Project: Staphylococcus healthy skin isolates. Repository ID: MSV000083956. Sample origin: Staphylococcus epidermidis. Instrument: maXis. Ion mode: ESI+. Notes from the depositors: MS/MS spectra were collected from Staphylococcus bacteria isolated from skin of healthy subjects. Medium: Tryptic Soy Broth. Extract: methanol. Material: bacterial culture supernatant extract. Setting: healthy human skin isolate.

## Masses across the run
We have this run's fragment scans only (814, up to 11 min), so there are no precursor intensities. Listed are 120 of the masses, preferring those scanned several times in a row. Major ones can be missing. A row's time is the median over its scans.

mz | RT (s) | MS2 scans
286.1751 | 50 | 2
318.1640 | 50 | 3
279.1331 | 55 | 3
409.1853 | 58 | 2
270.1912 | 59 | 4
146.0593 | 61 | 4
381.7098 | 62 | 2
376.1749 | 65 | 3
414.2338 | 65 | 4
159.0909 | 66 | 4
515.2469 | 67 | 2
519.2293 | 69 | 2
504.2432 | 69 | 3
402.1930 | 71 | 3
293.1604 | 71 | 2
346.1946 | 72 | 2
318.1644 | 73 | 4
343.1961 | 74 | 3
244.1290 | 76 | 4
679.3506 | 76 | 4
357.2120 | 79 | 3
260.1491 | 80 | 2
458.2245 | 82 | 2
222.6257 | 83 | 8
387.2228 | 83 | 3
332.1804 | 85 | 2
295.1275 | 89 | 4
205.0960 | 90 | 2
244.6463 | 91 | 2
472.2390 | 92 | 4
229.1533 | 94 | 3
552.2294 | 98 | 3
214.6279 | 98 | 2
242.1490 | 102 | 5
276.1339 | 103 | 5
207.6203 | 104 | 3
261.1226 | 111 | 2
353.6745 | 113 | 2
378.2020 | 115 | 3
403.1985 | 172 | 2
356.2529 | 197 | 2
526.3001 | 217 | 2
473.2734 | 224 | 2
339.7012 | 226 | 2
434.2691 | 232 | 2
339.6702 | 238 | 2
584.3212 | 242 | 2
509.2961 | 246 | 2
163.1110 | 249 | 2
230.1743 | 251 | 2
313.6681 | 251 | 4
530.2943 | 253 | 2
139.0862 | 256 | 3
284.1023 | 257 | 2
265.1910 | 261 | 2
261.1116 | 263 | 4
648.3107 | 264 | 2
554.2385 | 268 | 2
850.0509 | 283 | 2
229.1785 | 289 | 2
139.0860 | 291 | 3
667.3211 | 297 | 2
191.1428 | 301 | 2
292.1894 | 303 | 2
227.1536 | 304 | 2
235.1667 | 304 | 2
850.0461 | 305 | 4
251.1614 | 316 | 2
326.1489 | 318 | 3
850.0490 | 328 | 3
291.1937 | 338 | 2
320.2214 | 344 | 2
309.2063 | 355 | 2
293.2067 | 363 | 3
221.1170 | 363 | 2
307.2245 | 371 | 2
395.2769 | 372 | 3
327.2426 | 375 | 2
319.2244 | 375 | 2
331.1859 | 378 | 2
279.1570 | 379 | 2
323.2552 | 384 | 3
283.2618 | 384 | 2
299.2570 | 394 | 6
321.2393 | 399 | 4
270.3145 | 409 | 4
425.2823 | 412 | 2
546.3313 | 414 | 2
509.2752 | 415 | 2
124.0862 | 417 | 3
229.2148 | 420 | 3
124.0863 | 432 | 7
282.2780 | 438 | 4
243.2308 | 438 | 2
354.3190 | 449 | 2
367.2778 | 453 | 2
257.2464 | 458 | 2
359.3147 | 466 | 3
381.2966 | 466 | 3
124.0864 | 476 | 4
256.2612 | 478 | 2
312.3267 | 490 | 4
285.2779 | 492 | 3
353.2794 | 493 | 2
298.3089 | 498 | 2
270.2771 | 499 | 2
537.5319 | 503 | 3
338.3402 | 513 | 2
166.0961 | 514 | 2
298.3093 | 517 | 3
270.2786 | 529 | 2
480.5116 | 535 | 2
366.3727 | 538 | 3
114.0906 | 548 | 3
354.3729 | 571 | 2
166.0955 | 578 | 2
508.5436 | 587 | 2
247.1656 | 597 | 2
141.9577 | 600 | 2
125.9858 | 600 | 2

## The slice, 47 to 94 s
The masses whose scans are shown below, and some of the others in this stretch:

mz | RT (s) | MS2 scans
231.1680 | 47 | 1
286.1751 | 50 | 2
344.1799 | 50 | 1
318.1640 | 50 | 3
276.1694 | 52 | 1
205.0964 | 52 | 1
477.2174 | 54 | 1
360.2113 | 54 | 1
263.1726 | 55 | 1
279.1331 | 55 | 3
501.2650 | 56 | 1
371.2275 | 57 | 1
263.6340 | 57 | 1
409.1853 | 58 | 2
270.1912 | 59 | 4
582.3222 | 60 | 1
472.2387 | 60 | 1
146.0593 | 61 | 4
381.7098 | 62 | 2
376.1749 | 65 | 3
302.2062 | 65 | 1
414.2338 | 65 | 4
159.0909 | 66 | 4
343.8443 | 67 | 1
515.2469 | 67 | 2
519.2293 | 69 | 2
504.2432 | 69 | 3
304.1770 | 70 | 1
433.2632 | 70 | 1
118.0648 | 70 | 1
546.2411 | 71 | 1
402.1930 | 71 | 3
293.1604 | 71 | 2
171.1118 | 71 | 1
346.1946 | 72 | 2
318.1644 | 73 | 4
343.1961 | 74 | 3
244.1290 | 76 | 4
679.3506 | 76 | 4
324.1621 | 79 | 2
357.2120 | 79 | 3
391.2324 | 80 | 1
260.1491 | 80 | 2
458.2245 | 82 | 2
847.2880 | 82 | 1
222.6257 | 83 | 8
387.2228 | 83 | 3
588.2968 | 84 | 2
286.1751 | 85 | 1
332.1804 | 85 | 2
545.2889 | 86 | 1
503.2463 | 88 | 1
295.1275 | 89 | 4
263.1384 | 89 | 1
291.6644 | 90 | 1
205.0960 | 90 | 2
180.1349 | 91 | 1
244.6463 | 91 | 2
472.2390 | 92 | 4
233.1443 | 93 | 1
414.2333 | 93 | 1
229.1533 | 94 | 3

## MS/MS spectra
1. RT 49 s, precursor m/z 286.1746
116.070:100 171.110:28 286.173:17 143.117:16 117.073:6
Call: C13H24N3O4+; most likely C13H23N3O4 as [M+H]+. No structure assigned. Likely class: Carboxylic acids and derivatives.
Ranked candidates for C13H23N3O4 [M+H]+: Gly-Leu-Pro, CC(C)CC(NC(=O)CN)C(=O)N1CCCC1C(=O)O (0.14); Ala-Val-Pro, CC(N)C(=O)NC(C(=O)N1CCCC1C(=O)O)C(C)C (0.09); Gly-Ile-Pro, CCC(C)C(NC(=O)CN)C(=O)N1CCCC1C(=O)O (0.06); CC(C)CC(N)C(=O)NCC(=O)N1CCCC1C(=O)O (0.06); Val-Ala-Pro, CC(NC(=O)C(N)C(C)C)C(=O)N1CCCC1C(=O)O (0.03); none of these (0.62)
Peak formulas, by exact mass: m/z 116.070 C5H10NO2+; m/z 143.117 C7H15N2O+; m/z 286.173 C13H24N3O4+ (precursor)

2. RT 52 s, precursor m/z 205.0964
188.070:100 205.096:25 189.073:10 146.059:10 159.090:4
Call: Putatively Tryptophan (C11H12N2O2, [M+H]+): NC(Cc1c[nH]c2ccccc12)C(=O)O Could also be O=C(O)CNCc1c[nH]c2ccccc12. Class: Indoles and derivatives.
Peak formulas, by exact mass: m/z 146.059 C9H8NO+; m/z 159.090 C10H11N2+; m/z 188.070 C11H10NO2+; m/z 205.096 C11H13N2O2+ (precursor)

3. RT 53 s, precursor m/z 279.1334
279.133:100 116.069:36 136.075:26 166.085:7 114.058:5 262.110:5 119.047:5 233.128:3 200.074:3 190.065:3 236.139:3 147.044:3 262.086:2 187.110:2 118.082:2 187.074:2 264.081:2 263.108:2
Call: [M+H]+ of C14H18N2O4; probably tyrosyl-proline, NC(Cc1ccc(O)cc1)C(=O)N1CCCC1C(=O)O or a near isomer. Likely class: Carboxylic acids and derivatives.
Ranked candidates for C14H18N2O4 [M+H]+: tyrosyl-proline, NC(Cc1ccc(O)cc1)C(=O)N1CCCC1C(=O)O (0.43); none of these (0.57)
Peak formulas, by exact mass: m/z 116.069 C5H10NO2+; m/z 119.047 C3H7N2O3+; m/z 136.075 C8H10NO+; m/z 147.044 C9H7O2+; m/z 166.085 C9H12NO2+; m/z 187.074 C12H11O2+; m/z 187.110 C13H15O+; m/z 190.065 C14H8N+; m/z 233.128 C13H17N2O2+; m/z 262.110 C14H16NO4+; m/z 279.133 C14H19N2O4+ (precursor)

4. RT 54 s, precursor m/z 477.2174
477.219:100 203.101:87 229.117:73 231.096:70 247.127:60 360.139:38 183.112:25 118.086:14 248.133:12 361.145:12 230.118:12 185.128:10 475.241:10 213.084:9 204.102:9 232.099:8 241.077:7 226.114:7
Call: C19H33N4O10+; most likely C19H32N4O10 as [M+H]+. No structure assigned. Likely class: Polypeptides.
Ranked candidates for C19H32N4O10 [M+H]+: CC(C)C(NC(=O)C(CCC(=O)O)NC(=O)C(CCC(=O)O)NC(=O)C(N)C(C)O)C(=O)O (in silico) (0.13); none of these (0.87)
Peak formulas, by exact mass: m/z 118.086 C5H12NO2+; m/z 183.112 C9H15N2O2+; m/z 185.128 C9H17N2O2+; m/z 203.101 C8H15N2O4+; m/z 229.117 C10H17N2O4+; m/z 231.096 C9H15N2O5+; m/z 247.127 C10H19N2O5+; m/z 360.139 C14H22N3O8+; m/z 477.219 C19H33N4O10+ (precursor)

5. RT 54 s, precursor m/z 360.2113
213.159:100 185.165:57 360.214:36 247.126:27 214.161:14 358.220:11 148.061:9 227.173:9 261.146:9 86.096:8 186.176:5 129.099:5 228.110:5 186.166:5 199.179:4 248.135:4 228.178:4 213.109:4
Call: C16H30N3O6+; most likely C16H29N3O6 as [M+H]+. No structure assigned.
Ranked candidates for C16H29N3O6 [M+H]+: Leu-Val-Glu, CC(C)CC(N)C(=O)NC(C(=O)NC(CCC(=O)O)C(=O)O)C(C)C (0.07); Val-Leu-Glu, CC(C)CC(NC(=O)C(N)C(C)C)C(=O)NC(CCC(=O)O)C(=O)O (0.05); none of these (0.88)
Peak formulas, by exact mass: m/z 86.096 C5H12N+; m/z 148.061 C5H10NO4+; m/z 185.165 C10H21N2O+; m/z 199.179 C11H23N2O+; m/z 213.159 C11H21N2O2+; m/z 227.173 C12H23N2O2+; m/z 247.126 C10H19N2O5+; m/z 261.146 C11H21N2O5+; m/z 360.214 C16H30N3O6+ (precursor)

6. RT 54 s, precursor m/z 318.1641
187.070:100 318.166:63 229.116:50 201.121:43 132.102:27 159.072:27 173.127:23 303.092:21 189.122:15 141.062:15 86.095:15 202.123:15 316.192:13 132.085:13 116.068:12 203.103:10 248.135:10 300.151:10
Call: C13H24N3O6+; most likely C13H23N3O6 as [M+H]+. No structure assigned. This scan alone may not settle the call.
Peak formulas, by exact mass: m/z 86.095 C5H12N+; m/z 132.102 C6H14NO2+; m/z 173.127 C8H17N2O2+; m/z 187.070 C7H11N2O4+; m/z 189.122 C8H17N2O3+; m/z 201.121 C9H17N2O3+; m/z 203.103 C8H15N2O4+; m/z 229.116 C10H17N2O4+; m/z 318.166 C13H24N3O6+ (precursor)

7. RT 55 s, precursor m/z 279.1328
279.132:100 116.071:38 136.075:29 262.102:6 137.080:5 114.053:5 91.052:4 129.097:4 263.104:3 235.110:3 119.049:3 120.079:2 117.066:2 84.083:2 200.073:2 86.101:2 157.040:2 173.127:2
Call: Level 3: C14H18N2O4 | [M+H]+ | tyrosyl-proline or isomer | c1cc(CC(N)C(=O)N2CCCC2C(=O)O)ccc1O. Compound class: Organic acids and derivatives > Carboxylic acids and derivatives.
Peak formulas, by exact mass: m/z 91.052 C2H7N2O2+; m/z 114.053 C5H8NO2+; m/z 116.071 C5H10NO2+; m/z 119.049 C8H7O+; m/z 120.079 C8H10N+; m/z 136.075 C8H10NO+; m/z 263.104 C13H15N2O4+; m/z 279.132 C14H19N2O4+ (precursor)

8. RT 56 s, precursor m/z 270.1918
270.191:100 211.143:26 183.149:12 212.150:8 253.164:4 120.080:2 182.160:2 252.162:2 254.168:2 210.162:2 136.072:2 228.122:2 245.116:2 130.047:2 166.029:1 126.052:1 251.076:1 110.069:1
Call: Tentative composition C12H24N5O2+.
Ranked candidates for C12H23N5O2 [M+H]+: cyclo(L-Leu-Arg), CC(C)CC1NC(=O)C(CCCNC(=N)N)NC1=O (0.33); none of these (0.67)
Peak formulas, by exact mass: m/z 110.069 C5H8N3+; m/z 120.080 C8H10N+; m/z 183.149 C10H19N2O+; m/z 210.162 C11H20N3O+; m/z 211.143 C11H19N2O2+; m/z 212.150 C9H18N5O+; m/z 253.164 C12H21N4O2+; m/z 270.191 C12H24N5O2+ (precursor)

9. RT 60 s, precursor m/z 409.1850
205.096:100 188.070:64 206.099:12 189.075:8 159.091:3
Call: Ion formula C22H25N4O4+; adduct and structure open. Likely class: Indoles and derivatives.
Peak formulas, by exact mass: m/z 188.070 C11H10NO2+; m/z 205.096 C11H13N2O2+

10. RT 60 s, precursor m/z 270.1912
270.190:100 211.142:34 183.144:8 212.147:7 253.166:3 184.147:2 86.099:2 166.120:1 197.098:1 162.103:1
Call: Tentative composition C12H24N5O2+. This scan alone may not settle the call.
Ranked candidates for C12H23N5O2 [M+H]+: cyclo(L-Leu-Arg), CC(C)CC1NC(=O)C(CCCNC(=N)N)NC1=O (0.24); CCC(C)C1NC(=O)C(CCCNC(=N)N)NC1=O (in silico) (0.03); none of these (0.73)
Peak formulas, by exact mass: m/z 253.166 C12H21N4O2+; m/z 270.190 C12H24N5O2+ (precursor)

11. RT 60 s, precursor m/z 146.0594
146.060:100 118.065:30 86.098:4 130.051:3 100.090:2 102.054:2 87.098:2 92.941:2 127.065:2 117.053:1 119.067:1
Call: Ion formula C9H8NO+; adduct and structure open. Likely class: Indoles and derivatives. This scan alone may not settle the call.
Peak formulas, by exact mass: m/z 118.065 C8H8N+; m/z 146.060 C9H8NO+ (precursor)

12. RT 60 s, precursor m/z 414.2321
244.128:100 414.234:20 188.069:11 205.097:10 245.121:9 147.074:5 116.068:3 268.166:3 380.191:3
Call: C18H32N5O6+; most likely C18H31N5O6 as [M+H]+. No structure assigned. Likely class: Polypeptides.
Ranked candidates for C18H31N5O6 [M+H]+: CC(N)C(=O)NC(C(=O)N1CCCC1C(=O)NC(CCC(N)=O)C(=O)O)C(C)C (in silico) (0.06); CCC(C)C(NC(=O)CN)C(=O)N1CCCC1C(=O)NC(CCC(N)=O)C(=O)O (in silico) (0.06); CC(C)CC(NC(=O)CN)C(=O)N1CCCC1C(=O)NC(CCC(N)=O)C(=O)O (in silico) (0.04); none of these (0.84)
Peak formulas, by exact mass: m/z 205.097 C11H13N2O2+; m/z 244.128 C10H18N3O4+; m/z 414.234 C18H32N5O6+ (precursor)

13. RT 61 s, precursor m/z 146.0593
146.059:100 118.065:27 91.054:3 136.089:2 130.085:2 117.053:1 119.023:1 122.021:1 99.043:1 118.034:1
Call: Ion formula C9H8NO+; adduct and structure open. This scan alone may not settle the call.
Peak formulas, by exact mass: m/z 91.054 C7H7+; m/z 118.065 C8H8N+; m/z 146.059 C9H8NO+ (precursor)

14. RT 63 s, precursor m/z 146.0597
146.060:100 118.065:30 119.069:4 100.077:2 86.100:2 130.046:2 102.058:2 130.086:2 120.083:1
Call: Ion formula C9H8NO+; adduct and structure open. Likely class: Indoles and derivatives. This scan alone may not settle the call.
Peak formulas, by exact mass: m/z 118.065 C8H8N+; m/z 146.060 C9H8NO+ (precursor)

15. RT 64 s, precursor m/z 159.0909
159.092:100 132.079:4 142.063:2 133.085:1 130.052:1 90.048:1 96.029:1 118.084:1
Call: C10H11N2+; most likely C10H10N2 as [M+H]+. No structure assigned. This scan alone may not settle the call.
Ranked candidates: 3-methyl-1,2-dihydroindole-3-carbonitrile, CC1(C#N)CNc2ccccc21 as [M+H]+ (0.10); 1,2,3,4-tetrahydroisoquinoline-3-carbonitrile, N#CC1Cc2ccccc2CN1 as [M+H]+ (0.04); 3-amino-1,3,4,5-tetrahydro-1-benzazepin-2-one, NC1CCc2ccccc2NC1=O as [M+H-H2O]+ (0.03); none of these (0.83)
Peak formulas, by exact mass: m/z 132.079 C9H10N+; m/z 142.063 C10H8N+; m/z 159.092 C10H11N2+ (precursor)

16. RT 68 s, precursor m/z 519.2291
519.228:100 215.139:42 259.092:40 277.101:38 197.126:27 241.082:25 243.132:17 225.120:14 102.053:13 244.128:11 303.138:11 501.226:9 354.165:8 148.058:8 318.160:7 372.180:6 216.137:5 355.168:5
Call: C21H35N4O11+; most likely C21H34N4O11 as [M+H]+. No structure assigned. Likely class: Polypeptides.
Ranked candidates for C21H34N4O11 [M+H]+: CC(C)CC(NC(=O)C(N)CCC(=O)O)C(=O)NC(CCC(=O)O)C(=O)NC(CCC(=O)O)C(=O)O (in silico) (0.15); none of these (0.85)
Peak formulas, by exact mass: m/z 215.139 C10H19N2O3+; m/z 216.137 C14H18NO+; m/z 225.120 C6H17N4O5+; m/z 241.082 C10H13N2O5+; m/z 244.128 C10H18N3O4+; m/z 259.092 C10H15N2O6+; m/z 303.138 C9H23N2O9+; m/z 354.165 C16H24N3O6+; m/z 519.228 C21H35N4O11+ (precursor)

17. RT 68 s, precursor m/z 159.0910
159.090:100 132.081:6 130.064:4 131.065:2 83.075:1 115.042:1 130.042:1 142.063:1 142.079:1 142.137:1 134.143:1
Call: Ion formula C10H11N2+; adduct and structure open.
Ranked candidates for C10H10N2 [M+H]+: 1,2,3,4-tetrahydropyrrolo[2,3-b]indole, c1ccc2c3c([nH]c2c1)NCC3 (0.07); 2-(1H-indol-3-yl)ethanimine, N=CCc1c[nH]c2ccccc12 (0.06); 1,2,3,4-tetrahydropyrrolo[3,4-b]indole, c1ccc2c3c([nH]c2c1)CNC3 (0.04); none of these (0.83)
Peak formulas, by exact mass: m/z 130.064 C9H8N+; m/z 132.081 C9H10N+; m/z 142.063 C10H8N+; m/z 159.090 C10H11N2+ (precursor)

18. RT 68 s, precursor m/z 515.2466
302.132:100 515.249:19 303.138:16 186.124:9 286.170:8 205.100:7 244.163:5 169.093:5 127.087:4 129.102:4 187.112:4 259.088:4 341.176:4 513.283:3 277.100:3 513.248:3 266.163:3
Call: C21H35N6O9+; most likely C21H34N6O9 as [M+H]+. No structure assigned.
Ranked candidates for C21H34N6O9 [M+H]+: CC(C)C(NC(=O)C(N)CC(N)=O)C(=O)N1CCCC1C(=O)NCC(=O)NC(CCC(=O)O)C(=O)O (in silico) (0.13); none of these (0.87)
Peak formulas, by exact mass: m/z 127.087 C6H11N2O+; m/z 129.102 C6H13N2O+; m/z 186.124 C8H16N3O2+; m/z 205.100 C16H13+; m/z 244.163 C11H22N3O3+; m/z 286.170 C8H24N5O6+; m/z 515.249 C21H35N6O9+ (precursor)

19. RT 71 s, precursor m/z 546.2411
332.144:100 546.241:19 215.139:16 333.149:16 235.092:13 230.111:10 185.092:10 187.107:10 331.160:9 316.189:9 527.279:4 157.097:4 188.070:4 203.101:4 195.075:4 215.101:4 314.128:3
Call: C22H36N5O11+; most likely C22H35N5O11 as [M+H]+. No structure assigned. Likely class: Polypeptides.
Ranked candidates for C22H35N5O11 [M+H]+: CC(C)C(NC(=O)C(N)CC(=O)O)C(=O)N1CCCC1C(=O)NC(CO)C(=O)NC(CCC(=O)O)C(=O)O (in silico) (0.11); CC(C)C(N)C(=O)NC(CC(=O)O)C(=O)N1CCCC1C(=O)NC(CO)C(=O)NC(CCC(=O)O)C(=O)O (in silico) (0.04); none of these (0.85)
Peak formulas, by exact mass: m/z 185.092 C8H13N2O3+; m/z 187.107 C8H15N2O3+; m/z 215.139 C10H19N2O3+; m/z 235.092 C8H15N2O6+; m/z 546.241 C22H36N5O11+ (precursor)

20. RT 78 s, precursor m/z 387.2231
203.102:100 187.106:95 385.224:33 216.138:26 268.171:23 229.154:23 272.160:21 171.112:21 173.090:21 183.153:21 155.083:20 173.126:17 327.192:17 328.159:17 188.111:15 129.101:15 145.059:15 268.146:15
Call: C17H31N4O6+; most likely C17H30N4O6 as [M+H]+. No structure assigned. Likely class: Polypeptides. This scan alone may not settle the call.
Peak formulas, by exact mass: m/z 129.101 C6H13N2O+; m/z 145.059 C5H9N2O3+; m/z 171.112 C8H15N2O2+; m/z 187.106 C8H15N2O3+; m/z 203.102 C8H15N2O4+; m/z 216.138 C14H18NO+; m/z 229.154 C11H21N2O3+; m/z 268.146 C16H18N3O+; m/z 272.160 C12H22N3O4+; m/z 327.192 C16H27N2O5+

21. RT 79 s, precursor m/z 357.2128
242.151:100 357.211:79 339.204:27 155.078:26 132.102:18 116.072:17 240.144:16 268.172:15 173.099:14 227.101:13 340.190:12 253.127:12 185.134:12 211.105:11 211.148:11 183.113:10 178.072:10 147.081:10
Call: Losses from the precursor: NH3 to 340.190, H2O to 339.204. Candidate ion formulas, none certain: C16H29N4O5+, score 0.74. The first would be C16H28N4O5 as [M+H]+. Under C16H29N4O5+: assigned ions: 340.190 C16H26N3O5+, 339.204 C16H27N4O4+, 253.127 C11H17N4O3+, 242.151 C11H20N3O3+, 227.101 C10H15N2O4+, 211.105 C5H15N4O5+, 185.134 C14H17+, 183.113 C9H15N2O2+, 178.072 C6H12NO5+, 147.081 C10H11O+, 132.102 C6H14NO2+, 116.072 C5H10NO2+.

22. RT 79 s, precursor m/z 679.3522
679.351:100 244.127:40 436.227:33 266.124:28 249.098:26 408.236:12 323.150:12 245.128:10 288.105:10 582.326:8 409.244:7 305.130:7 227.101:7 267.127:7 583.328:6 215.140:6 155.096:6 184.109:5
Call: Tentative composition C29H47N10O9+. This scan alone may not settle the call.
Ranked candidates for C29H46N10O9 [M+H]+: CC(C)CC(NC(=O)CNC(=O)C(CCC(N)=O)NC(=O)C(N)Cc1cnc[nH]1)C(=O)N1CCCC1C(=O)NC(CCC(N)=O)C(=O)O (0.24); CC(NC(=O)C(NC(=O)C(Cc1cnc[nH]1)NC(=O)C(N)CCC(N)=O)C(C)C)C(=O)N1CCCC1C(=O)NC(CCC(N)=O)C(=O)O (in silico) (0.03); none of these (0.73)
Peak formulas, by exact mass: m/z 184.109 C8H14N3O2+; m/z 215.140 C10H19N2O3+; m/z 582.326 C26H44N7O8+; m/z 679.351 C29H47N10O9+ (precursor)

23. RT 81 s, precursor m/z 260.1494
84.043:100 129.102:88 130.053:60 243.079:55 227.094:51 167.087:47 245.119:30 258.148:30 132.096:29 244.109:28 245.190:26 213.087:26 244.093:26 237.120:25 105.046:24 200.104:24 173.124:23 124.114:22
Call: Tentative composition C12H22NO5+. This scan alone may not settle the call. Much of the strong signal is not assigned to this ion.

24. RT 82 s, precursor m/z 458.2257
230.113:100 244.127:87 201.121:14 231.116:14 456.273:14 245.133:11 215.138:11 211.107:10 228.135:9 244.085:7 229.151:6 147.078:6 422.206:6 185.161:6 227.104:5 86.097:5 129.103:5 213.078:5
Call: C19H32N5O8+; most likely C19H31N5O8 as [M+H]+. No structure assigned.
Ranked candidates for C19H31N5O8 [M+H]+: CC(C)C(NC(=O)C(N)CCC(=O)O)C(=O)N1CCCC1C(=O)NC(CC(N)=O)C(=O)O (in silico) (0.16); none of these (0.84)
Peak formulas, by exact mass: m/z 86.097 C5H12N+; m/z 129.103 C6H13N2O+; m/z 147.078 C5H11N2O3+; m/z 211.107 C10H15N2O3+; m/z 215.138 C10H19N2O3+; m/z 228.135 C10H18N3O3+; m/z 230.113 C9H16N3O4+; m/z 422.206 C19H28N5O6+

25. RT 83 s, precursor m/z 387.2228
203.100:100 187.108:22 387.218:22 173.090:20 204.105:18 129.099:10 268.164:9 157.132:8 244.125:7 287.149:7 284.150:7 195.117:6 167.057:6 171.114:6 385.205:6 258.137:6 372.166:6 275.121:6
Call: C17H31N4O6+; most likely C17H30N4O6 as [M+H]+. No structure assigned. Likely class: Polypeptides. This scan alone may not settle the call.
Ranked candidates for C17H30N4O6 [M+H]+: CC(C)CC(N)C(=O)NC(C)C(=O)N1CCCC1C(=O)NC(CO)C(=O)O (in silico) (0.06); CCC(C)C(N)C(=O)NC(C)C(=O)N1CCCC1C(=O)NC(CO)C(=O)O (in silico) (0.05); none of these (0.89)
Peak formulas, by exact mass: m/z 157.132 C8H17N2O+; m/z 171.114 C8H15N2O2+; m/z 173.090 C7H13N2O3+; m/z 187.108 C8H15N2O3+; m/z 195.117 C15H15+; m/z 203.100 C8H15N2O4+; m/z 268.164 C13H22N3O3+; m/z 275.121 C11H19N2O6+; m/z 284.150 C14H22NO5+

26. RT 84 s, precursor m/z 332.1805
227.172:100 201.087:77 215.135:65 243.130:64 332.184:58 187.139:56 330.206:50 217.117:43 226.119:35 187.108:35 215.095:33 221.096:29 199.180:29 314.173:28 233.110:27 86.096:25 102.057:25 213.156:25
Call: Losses from the precursor: H2O to 314.173. Small ions: 86.096 C5H12N+.

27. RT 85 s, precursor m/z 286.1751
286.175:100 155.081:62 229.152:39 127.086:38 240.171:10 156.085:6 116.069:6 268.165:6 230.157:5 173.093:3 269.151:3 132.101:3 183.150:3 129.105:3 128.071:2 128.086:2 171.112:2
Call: C13H24N3O4+; most likely C13H23N3O4 as [M+H]+. No structure assigned. Likely class: Polypeptides.
Ranked candidates for C13H23N3O4 [M+H]+: Gly-Pro-Leu, CC(C)CC(NC(=O)C1CCCN1C(=O)CN)C(=O)O (0.23); Gly-Pro-Ile, CCC(C)C(NC(=O)C1CCCN1C(=O)CN)C(=O)O (0.19); none of these (0.58)
Peak formulas, by exact mass: m/z 116.069 C5H10NO2+; m/z 127.086 C6H11N2O+; m/z 132.101 C6H14NO2+; m/z 155.081 C7H11N2O2+; m/z 173.093 C7H13N2O3+; m/z 183.150 C10H19N2O+; m/z 229.152 C11H21N2O3+; m/z 240.171 C12H22N3O2+; m/z 268.165 C13H22N3O3+; m/z 269.151 C13H21N2O4+; m/z 286.175 C13H24N3O4+ (precursor)

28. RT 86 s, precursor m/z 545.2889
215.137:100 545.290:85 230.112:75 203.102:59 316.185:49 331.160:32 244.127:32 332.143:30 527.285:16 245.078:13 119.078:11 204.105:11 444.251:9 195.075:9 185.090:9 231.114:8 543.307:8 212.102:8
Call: C23H41N6O9+; most likely C23H40N6O9 as [M+H]+. No structure assigned.
Ranked candidates for C23H40N6O9 [M+H]+: CC(C)C(NC(=O)C1CCCN1C(=O)C(NC(=O)C(CCC(N)=O)NC(=O)C(N)C(C)O)C(C)O)C(=O)O (in silico) (0.11); CCC(C)C(N)C(=O)NC(C(=O)NC(C(=O)NC(CC(N)=O)C(=O)N1CCCC1C(=O)O)C(C)O)C(C)O (0.09); none of these (0.80)
Peak formulas, by exact mass: m/z 195.075 C9H11N2O3+; m/z 212.102 C9H14N3O3+; m/z 230.112 C9H16N3O4+; m/z 527.285 C23H39N6O8+; m/z 545.290 C23H41N6O9+ (precursor)

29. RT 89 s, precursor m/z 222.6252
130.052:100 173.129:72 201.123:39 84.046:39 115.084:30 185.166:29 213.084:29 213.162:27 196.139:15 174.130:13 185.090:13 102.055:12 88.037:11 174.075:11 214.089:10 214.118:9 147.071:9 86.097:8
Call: Unknown.

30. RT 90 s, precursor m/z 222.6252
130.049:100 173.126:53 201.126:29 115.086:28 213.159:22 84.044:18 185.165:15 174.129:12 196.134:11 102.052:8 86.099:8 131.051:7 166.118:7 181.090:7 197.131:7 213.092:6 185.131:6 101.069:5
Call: Unassigned.

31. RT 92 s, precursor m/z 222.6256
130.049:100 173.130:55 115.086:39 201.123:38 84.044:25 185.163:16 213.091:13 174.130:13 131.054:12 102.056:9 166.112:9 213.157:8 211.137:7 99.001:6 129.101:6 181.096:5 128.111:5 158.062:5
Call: No annotation.

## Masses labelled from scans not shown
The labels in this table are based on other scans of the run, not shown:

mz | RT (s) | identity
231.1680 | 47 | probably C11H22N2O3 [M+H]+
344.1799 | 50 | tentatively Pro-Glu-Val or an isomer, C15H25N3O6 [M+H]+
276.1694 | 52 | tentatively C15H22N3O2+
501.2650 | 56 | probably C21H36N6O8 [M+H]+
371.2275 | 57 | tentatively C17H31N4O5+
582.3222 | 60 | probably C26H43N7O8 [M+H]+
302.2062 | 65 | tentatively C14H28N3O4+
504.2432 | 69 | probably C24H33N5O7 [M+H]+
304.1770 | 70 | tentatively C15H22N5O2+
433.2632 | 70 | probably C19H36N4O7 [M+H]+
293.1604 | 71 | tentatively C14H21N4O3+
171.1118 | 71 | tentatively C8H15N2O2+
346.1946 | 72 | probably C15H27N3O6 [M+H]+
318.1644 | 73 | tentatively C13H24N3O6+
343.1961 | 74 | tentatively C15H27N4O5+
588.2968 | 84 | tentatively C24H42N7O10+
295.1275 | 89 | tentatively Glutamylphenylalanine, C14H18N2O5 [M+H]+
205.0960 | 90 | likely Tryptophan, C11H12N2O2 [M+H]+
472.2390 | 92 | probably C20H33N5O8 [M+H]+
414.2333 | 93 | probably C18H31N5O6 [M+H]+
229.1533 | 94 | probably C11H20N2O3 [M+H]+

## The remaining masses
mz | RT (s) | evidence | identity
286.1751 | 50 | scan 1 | probably C13H23N3O4 [M+H]+
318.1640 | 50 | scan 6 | probably C13H23N3O6 [M+H]+
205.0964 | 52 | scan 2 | putatively Tryptophan or an isomer, C11H12N2O2 [M+H]+
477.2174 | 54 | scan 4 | probably C19H32N4O10 [M+H]+
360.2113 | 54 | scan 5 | probably C16H29N3O6 [M+H]+
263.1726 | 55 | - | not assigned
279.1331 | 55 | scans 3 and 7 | likely tyrosyl-proline or an isomer, C14H18N2O4 [M+H]+
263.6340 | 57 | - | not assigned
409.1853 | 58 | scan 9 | C22H25N4O4+
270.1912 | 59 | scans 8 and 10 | tentatively C12H24N5O2+
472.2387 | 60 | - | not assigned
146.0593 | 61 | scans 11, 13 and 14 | probably C9H8NO+
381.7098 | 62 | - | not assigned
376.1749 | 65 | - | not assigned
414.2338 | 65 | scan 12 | probably C18H31N5O6 [M+H]+
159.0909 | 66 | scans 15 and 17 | probably C10H10N2 [M+H]+
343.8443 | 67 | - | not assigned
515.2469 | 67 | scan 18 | probably C21H34N6O9 [M+H]+
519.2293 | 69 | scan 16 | probably C21H34N4O11 [M+H]+
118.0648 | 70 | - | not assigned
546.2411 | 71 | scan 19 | probably C22H35N5O11 [M+H]+
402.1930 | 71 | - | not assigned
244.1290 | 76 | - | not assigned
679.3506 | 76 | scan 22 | tentatively C29H47N10O9+
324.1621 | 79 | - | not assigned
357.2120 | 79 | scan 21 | not assigned
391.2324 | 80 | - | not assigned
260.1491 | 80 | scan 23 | tentatively C12H22NO5+ (the spectrum may be mixed)
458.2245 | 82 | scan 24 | probably C19H31N5O8 [M+H]+
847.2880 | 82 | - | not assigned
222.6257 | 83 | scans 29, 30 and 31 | not assigned
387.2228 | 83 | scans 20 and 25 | probably C17H30N4O6 [M+H]+
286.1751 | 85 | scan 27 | probably C13H23N3O4 [M+H]+
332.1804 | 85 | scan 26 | not assigned
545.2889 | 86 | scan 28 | probably C23H40N6O9 [M+H]+
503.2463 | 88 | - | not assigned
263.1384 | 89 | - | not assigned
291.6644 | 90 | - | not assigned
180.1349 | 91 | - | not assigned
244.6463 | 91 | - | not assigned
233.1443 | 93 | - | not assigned